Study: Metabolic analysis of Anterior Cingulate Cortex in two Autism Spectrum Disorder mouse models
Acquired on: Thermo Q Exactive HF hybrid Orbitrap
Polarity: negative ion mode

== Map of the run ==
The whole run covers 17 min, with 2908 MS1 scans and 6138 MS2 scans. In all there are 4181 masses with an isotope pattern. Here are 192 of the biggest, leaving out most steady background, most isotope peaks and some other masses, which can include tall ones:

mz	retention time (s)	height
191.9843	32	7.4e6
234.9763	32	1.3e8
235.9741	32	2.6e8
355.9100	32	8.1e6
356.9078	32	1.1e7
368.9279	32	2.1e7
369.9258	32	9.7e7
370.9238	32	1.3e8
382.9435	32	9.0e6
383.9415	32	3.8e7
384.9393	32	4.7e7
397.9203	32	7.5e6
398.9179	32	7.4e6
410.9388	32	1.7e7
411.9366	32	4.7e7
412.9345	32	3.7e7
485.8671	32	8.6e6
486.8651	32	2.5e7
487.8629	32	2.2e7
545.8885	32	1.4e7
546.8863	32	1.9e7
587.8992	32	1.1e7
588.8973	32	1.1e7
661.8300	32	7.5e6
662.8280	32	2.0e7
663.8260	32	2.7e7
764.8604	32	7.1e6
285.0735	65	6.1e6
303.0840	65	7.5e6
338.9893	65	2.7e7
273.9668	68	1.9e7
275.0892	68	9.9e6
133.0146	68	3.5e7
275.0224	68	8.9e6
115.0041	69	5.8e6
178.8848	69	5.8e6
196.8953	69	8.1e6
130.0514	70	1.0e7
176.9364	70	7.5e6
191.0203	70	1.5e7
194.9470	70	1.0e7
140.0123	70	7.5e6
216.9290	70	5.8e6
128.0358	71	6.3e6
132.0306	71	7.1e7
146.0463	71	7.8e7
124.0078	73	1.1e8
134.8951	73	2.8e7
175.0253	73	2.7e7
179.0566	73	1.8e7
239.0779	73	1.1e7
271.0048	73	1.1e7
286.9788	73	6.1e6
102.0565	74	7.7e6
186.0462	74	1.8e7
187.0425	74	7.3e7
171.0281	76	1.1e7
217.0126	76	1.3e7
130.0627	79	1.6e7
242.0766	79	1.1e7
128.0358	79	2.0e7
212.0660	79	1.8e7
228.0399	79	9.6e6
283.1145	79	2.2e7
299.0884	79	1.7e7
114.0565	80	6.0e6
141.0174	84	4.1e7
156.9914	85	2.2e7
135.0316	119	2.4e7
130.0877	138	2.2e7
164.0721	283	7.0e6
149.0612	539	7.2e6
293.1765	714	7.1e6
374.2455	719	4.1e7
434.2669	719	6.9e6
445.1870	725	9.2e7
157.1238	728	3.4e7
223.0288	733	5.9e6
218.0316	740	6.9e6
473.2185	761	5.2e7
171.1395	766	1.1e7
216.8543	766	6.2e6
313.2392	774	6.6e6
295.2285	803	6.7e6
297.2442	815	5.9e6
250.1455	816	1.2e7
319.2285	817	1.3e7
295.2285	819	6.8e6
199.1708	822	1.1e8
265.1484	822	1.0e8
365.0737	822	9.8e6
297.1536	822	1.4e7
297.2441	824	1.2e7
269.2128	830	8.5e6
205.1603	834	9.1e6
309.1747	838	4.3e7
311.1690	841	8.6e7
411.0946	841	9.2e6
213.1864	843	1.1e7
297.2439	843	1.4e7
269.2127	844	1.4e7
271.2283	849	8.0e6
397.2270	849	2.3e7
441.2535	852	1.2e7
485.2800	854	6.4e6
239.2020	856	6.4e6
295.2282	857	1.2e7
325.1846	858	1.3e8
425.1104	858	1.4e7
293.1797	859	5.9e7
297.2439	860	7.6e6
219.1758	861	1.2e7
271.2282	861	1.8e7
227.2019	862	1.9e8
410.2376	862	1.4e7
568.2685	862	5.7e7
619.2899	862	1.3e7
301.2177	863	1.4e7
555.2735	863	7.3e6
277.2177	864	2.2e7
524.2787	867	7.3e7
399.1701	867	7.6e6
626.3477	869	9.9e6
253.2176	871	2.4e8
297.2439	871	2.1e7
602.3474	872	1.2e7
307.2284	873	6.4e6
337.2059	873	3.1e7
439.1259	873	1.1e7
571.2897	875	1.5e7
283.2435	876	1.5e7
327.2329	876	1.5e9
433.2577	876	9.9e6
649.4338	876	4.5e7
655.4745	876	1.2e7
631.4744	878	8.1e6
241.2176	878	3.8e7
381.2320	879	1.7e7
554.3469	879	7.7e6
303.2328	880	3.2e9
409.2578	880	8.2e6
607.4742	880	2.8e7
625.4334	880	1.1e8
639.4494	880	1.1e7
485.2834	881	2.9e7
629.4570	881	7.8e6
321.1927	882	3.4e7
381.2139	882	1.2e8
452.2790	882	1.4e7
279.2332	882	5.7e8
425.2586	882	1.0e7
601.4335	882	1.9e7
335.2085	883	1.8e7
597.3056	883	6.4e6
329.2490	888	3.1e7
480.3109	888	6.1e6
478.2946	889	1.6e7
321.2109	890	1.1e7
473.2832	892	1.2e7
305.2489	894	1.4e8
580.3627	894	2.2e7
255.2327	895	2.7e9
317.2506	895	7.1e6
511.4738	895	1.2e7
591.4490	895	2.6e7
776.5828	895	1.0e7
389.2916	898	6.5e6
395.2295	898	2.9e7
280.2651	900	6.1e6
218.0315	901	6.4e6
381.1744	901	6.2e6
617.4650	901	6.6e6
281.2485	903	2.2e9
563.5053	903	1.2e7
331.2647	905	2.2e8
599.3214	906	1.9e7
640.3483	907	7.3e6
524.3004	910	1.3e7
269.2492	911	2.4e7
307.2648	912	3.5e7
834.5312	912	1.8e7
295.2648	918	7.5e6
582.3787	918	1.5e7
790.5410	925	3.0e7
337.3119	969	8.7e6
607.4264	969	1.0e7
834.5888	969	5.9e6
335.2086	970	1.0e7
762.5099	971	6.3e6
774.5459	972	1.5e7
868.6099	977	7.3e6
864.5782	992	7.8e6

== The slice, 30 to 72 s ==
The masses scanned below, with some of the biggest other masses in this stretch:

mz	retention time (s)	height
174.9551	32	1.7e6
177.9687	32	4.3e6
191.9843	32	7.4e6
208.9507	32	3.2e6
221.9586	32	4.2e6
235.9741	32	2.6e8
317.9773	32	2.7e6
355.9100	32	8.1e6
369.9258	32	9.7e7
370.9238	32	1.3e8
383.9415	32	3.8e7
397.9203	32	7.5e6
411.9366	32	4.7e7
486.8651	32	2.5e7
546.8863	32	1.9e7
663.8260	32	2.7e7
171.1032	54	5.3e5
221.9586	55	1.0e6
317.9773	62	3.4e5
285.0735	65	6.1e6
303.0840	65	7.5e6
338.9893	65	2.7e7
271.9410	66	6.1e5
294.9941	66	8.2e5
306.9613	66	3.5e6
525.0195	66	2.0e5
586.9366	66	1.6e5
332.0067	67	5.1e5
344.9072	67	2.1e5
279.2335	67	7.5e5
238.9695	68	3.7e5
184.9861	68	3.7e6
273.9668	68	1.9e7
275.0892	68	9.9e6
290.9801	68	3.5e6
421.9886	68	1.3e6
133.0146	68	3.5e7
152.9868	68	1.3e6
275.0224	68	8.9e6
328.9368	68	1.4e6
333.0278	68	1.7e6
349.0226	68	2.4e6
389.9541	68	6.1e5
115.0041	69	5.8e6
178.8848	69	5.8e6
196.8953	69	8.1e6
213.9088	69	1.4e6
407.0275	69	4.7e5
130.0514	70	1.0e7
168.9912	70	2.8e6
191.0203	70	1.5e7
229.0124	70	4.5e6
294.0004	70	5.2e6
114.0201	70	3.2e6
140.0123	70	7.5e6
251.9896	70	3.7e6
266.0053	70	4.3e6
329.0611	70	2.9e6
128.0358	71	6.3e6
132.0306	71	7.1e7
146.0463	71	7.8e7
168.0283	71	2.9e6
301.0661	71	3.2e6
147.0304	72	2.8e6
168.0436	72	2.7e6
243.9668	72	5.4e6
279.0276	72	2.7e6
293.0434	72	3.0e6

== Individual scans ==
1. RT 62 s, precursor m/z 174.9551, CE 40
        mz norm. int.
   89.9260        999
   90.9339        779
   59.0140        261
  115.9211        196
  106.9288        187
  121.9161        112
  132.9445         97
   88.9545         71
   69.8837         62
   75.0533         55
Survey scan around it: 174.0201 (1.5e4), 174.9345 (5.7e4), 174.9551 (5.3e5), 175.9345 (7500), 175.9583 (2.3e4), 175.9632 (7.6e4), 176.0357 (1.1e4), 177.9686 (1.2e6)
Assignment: Reads as inorganic or metal-containing ion.

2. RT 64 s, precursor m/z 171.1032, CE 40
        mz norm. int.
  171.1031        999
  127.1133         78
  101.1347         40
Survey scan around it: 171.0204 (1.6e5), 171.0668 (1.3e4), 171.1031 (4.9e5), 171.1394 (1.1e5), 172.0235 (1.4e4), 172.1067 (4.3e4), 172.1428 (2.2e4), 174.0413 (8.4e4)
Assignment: Composition C9H15O3-; not identified further. This scan alone may not settle the call.
Peak formulas, by exact mass:
- m/z 127.1133 C8H15O- loss of CO2
- m/z 171.1031 C9H15O3- (precursor)

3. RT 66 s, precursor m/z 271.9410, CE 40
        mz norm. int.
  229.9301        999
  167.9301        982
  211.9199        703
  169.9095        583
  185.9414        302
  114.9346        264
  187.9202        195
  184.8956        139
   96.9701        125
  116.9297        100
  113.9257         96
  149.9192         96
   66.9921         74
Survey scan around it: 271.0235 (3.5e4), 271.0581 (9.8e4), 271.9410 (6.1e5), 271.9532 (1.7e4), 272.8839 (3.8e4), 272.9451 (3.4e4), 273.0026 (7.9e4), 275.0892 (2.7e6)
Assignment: Reads as inorganic or metal-containing ion.

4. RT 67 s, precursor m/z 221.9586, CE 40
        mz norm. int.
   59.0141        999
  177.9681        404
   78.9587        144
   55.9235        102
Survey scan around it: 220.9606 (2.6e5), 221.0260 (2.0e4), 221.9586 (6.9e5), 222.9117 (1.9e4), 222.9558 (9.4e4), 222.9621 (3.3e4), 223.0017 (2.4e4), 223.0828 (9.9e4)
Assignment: Reads as inorganic or metal-containing ion. This scan alone may not settle the call.

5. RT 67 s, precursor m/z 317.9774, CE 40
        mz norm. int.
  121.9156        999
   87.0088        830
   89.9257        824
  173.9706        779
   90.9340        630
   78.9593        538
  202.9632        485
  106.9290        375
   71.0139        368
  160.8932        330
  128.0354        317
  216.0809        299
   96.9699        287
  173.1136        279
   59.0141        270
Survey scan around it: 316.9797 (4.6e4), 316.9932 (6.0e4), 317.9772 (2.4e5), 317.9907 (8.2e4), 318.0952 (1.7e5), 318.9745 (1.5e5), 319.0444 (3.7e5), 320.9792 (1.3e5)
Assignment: Reads as inorganic or metal-containing ion. The spectrum may be mixed.

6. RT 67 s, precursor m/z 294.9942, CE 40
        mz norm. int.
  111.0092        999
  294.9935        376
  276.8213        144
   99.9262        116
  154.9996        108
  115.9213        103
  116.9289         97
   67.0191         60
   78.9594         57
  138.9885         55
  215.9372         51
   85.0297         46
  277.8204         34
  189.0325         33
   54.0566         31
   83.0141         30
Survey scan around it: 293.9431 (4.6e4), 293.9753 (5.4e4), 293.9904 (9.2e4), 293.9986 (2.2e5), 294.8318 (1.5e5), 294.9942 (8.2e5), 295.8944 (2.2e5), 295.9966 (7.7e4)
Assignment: Candidate ion formulas, none certain: C8H7O12- 0.35. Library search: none.

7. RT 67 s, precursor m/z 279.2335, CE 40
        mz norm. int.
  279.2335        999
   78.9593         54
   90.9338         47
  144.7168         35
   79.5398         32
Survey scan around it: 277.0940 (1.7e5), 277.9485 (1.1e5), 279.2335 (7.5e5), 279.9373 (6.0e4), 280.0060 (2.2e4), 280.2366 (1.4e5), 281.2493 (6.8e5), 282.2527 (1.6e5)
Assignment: Ion formula probably C18H31O2-. This scan alone may not settle the call.

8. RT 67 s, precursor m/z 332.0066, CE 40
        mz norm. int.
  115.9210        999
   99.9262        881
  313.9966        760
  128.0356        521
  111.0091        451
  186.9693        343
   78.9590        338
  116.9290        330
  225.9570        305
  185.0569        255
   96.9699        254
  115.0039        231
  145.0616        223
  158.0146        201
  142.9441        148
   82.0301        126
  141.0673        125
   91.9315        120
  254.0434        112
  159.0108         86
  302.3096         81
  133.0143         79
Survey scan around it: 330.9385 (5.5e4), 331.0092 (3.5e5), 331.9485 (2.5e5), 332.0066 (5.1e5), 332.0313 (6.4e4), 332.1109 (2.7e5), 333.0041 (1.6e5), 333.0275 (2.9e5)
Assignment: Neutral losses: H2O to 313.9966. No formula scored well. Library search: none. The spectrum may be mixed.

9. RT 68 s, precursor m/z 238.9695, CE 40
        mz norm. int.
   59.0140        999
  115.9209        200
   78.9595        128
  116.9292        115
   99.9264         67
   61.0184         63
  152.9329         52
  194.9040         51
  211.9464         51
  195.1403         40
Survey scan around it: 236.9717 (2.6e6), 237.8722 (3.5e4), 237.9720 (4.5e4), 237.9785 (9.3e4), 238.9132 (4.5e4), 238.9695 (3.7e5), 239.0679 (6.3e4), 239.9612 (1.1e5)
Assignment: Candidate ion formulas, none certain: C6H7O6S2- 0.43. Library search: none.

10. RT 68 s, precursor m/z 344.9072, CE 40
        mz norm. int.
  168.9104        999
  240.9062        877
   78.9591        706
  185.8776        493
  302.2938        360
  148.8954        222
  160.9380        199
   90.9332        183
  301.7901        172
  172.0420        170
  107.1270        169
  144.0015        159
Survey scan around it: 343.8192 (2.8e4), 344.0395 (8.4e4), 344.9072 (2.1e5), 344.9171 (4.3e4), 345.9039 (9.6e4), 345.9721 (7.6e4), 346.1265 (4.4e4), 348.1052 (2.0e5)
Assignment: Reads as inorganic or metal-containing ion.

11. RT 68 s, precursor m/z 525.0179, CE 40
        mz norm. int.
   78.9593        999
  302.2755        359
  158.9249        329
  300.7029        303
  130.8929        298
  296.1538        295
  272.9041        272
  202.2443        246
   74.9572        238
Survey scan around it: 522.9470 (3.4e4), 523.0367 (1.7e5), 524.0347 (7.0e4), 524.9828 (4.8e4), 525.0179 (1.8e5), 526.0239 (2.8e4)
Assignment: Reads as inorganic or metal-containing ion.

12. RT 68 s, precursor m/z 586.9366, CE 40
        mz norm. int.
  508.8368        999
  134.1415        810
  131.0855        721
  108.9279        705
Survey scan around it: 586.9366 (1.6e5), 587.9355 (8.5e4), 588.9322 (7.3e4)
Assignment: Reads as inorganic or metal-containing ion. This scan alone may not settle the call.

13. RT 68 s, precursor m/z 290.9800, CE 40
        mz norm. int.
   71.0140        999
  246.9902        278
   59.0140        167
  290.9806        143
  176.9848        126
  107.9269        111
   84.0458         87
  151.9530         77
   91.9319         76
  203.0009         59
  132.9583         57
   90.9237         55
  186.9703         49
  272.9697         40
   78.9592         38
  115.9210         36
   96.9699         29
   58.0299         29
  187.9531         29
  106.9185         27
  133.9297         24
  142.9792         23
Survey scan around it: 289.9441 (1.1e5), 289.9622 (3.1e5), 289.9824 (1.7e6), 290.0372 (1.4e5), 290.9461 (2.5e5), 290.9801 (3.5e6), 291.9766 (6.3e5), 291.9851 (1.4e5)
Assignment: Neutral losses: CO2 to 246.9902. Candidate ion formulas, none certain: C4H9N2O9P2- 0.13. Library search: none.

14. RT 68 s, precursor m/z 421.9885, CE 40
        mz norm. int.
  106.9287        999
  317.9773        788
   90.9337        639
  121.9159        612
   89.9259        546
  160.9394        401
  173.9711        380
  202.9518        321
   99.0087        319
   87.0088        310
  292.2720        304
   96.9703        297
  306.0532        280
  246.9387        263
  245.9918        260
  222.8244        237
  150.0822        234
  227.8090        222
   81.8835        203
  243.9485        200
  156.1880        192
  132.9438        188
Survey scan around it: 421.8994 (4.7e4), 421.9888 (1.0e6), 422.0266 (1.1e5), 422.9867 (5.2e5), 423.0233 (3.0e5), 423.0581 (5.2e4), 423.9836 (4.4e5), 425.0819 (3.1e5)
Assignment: Reads as inorganic or metal-containing ion.

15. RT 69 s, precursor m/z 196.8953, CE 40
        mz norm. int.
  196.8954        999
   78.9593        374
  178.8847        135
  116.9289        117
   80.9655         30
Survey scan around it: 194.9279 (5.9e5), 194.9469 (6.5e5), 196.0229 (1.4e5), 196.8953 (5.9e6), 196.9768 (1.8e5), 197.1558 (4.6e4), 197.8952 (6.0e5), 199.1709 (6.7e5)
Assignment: Reads as inorganic or metal-containing ion.

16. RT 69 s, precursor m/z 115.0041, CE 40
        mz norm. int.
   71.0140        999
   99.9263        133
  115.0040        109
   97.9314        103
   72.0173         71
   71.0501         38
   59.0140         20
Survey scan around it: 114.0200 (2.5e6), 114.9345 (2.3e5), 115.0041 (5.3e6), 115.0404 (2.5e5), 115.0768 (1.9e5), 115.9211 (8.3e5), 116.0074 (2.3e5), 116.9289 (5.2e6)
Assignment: Tentatively Fumaric acid, O=C(O)C=CC(=O)O (C4H4O4, [M-H]-).
Structure candidates for C4H4O4 [M-H]-, most likely first:
- Fumaric acid, O=C(O)C=CC(=O)O 0.66
- other 0.34
Peak formulas, by exact mass:
- m/z 71.0140 C3H3O2- loss of CO2
- m/z 115.0040 C4H3O4- (precursor)

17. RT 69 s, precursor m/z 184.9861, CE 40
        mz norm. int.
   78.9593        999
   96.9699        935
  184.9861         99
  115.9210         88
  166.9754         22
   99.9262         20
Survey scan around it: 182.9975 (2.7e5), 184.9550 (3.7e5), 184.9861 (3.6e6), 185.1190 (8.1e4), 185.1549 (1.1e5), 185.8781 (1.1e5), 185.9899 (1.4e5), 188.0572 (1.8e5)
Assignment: Tentatively 3-phosphoglyceric acid, O=C(O)C(O)COP(=O)(O)O (C3H7O7P, [M-H]-).
Structure candidates for C3H7O7P [M-H]-, most likely first:
- 3-phosphoglyceric acid, O=C(O)C(O)COP(=O)(O)O 0.59
- 2-phosphoglyceric acid, O=C(O)C(CO)OP(=O)(O)O 0.22
- phosphono 2,3-dihydroxypropanoate, O=C(OP(=O)(O)O)C(O)CO 0.03
- other 0.16
Peak formulas, by exact mass:
- m/z 78.9593 O3P- loss of C3H6O4
- m/z 96.9699 H2O4P- loss of C3H4O3
- m/z 184.9861 C3H6O7P- (precursor)

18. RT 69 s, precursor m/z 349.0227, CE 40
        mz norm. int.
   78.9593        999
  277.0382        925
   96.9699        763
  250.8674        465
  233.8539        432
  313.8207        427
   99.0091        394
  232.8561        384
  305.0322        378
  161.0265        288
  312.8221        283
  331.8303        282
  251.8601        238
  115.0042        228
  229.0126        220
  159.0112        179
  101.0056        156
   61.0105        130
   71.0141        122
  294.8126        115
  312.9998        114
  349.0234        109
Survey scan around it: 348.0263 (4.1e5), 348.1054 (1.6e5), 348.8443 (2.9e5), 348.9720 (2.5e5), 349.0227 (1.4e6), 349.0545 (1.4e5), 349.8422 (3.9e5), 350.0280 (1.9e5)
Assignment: Reads as inorganic or metal-containing ion. This scan alone may not settle the call.

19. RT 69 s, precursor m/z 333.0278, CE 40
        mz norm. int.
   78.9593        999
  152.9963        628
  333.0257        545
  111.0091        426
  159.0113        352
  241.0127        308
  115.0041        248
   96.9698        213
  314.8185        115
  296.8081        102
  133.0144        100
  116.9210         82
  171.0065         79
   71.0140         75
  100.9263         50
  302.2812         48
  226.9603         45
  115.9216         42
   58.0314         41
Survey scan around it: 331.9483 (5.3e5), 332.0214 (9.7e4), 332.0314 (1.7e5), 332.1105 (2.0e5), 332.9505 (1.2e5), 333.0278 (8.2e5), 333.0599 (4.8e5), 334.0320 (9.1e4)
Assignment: No formula scored well. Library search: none.

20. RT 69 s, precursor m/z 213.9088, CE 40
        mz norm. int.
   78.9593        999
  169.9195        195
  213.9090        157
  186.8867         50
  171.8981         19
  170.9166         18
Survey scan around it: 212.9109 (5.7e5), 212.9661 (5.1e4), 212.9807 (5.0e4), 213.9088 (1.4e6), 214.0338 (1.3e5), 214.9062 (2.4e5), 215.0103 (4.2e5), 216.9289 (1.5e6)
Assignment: Reads as inorganic or metal-containing ion.

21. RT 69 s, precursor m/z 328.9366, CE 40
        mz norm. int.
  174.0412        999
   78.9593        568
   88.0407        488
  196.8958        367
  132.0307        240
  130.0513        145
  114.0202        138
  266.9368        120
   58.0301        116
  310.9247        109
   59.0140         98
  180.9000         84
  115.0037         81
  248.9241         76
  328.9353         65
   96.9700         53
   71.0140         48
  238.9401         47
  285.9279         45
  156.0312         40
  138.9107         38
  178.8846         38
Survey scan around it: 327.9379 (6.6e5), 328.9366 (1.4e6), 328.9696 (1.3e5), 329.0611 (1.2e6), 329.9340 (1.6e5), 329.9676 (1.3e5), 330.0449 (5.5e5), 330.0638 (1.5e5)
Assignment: No formula scored well. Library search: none. The spectrum may be mixed.

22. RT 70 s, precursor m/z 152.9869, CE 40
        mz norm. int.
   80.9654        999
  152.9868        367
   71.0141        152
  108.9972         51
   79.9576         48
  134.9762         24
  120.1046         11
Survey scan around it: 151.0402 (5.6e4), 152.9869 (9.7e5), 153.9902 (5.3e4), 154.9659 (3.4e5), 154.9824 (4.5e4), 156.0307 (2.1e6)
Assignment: Tentatively 3-Sulfopropanoic acid, O=C(O)CCS(=O)(=O)O (C3H6O5S, [M-H]-).
Structure candidates for C3H6O5S [M-H]-, most likely first:
- 3-Sulfopropanoic acid, O=C(O)CCS(=O)(=O)O 0.58
- 3-hydroxy-2-oxopropane-1-sulfonic acid, O=C(CO)CS(=O)(=O)O 0.05
- other 0.37
Peak formulas, by exact mass:
- m/z 71.0141 C3H3O2- loss of H2O3S
- m/z 80.9654 HO3S- loss of C3H4O2
- m/z 108.9972 C2H5O3S- loss of CO2
- m/z 152.9868 C3H5O5S- (precursor)

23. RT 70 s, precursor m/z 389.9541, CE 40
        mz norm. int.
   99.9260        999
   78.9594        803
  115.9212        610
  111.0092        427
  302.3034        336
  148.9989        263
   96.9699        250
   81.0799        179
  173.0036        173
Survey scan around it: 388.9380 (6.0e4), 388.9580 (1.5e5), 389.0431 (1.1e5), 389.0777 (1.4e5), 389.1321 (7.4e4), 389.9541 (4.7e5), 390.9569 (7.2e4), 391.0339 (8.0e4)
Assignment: Reads as inorganic or metal-containing ion.

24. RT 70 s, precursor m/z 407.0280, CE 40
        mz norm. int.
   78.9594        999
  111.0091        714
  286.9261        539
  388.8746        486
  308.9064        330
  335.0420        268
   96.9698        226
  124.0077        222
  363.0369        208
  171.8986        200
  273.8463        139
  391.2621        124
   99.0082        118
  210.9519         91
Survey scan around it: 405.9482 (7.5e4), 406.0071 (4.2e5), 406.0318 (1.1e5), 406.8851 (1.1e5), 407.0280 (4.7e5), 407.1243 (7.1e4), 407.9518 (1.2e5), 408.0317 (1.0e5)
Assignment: Reads as inorganic or metal-containing ion.

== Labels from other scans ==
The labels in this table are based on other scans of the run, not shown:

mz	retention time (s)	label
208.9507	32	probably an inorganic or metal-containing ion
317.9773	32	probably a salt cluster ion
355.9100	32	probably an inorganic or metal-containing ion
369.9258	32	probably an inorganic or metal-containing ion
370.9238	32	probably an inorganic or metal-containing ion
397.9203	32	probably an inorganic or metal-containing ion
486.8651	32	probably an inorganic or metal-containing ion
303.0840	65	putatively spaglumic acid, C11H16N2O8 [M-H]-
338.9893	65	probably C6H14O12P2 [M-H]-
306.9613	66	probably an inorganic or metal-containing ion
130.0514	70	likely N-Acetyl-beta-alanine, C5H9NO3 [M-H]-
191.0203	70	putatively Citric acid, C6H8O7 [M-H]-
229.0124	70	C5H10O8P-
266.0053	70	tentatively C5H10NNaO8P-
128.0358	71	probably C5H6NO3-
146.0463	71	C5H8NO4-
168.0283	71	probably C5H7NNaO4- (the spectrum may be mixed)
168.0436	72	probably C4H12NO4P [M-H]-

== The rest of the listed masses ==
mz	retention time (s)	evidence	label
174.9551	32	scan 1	probably an inorganic or metal-containing ion
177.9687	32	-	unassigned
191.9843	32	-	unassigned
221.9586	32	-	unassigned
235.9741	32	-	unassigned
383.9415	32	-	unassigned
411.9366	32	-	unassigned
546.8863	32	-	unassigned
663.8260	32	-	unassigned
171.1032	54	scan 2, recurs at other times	probably C9H15O3- (perhaps background, or a peak's tail)
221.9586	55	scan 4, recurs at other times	probably an inorganic or metal-containing ion (perhaps background, or a peak's tail)
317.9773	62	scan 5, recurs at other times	probably an inorganic or metal-containing ion (perhaps background, or a peak's tail)
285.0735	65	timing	probably [M-H-H2O]- of the molecule that gives 303.0840 (putatively spaglumic acid)
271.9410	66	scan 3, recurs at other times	probably an inorganic or metal-containing ion (perhaps background, or a peak's tail)
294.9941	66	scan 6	unassigned
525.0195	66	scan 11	probably an inorganic or metal-containing ion
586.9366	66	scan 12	probably an inorganic or metal-containing ion
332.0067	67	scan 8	unassigned
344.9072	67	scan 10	probably an inorganic or metal-containing ion
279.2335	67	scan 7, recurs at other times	tentatively C18H31O2- (perhaps background, or a peak's tail)
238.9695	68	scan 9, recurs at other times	unassigned (perhaps background, or a peak's tail)
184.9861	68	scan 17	tentatively 3-phosphoglyceric acid, C3H7O7P [M-H]-
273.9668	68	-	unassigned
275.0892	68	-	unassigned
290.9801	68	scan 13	unassigned
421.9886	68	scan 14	probably an inorganic or metal-containing ion
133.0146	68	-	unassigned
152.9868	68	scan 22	tentatively 3-Sulfopropanoic acid, C3H6O5S [M-H]-
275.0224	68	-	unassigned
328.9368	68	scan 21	unassigned
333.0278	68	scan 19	unassigned
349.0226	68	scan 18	probably an inorganic or metal-containing ion
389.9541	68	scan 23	probably an inorganic or metal-containing ion
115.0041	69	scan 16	tentatively Fumaric acid, C4H4O4 [M-H]-
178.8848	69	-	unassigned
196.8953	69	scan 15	probably an inorganic or metal-containing ion
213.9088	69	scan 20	probably an inorganic or metal-containing ion
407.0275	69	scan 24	probably an inorganic or metal-containing ion
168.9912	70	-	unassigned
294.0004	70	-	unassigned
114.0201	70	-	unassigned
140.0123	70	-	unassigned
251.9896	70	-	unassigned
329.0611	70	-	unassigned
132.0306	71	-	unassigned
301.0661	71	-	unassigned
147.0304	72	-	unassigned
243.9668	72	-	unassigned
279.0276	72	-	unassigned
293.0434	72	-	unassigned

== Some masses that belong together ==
- At 65 s, 2 masses probably come from one molecule, putatively spaglumic acid (C11H16N2O8): 303.0840 [M-H]- and 285.0735 [M-H-H2O]-.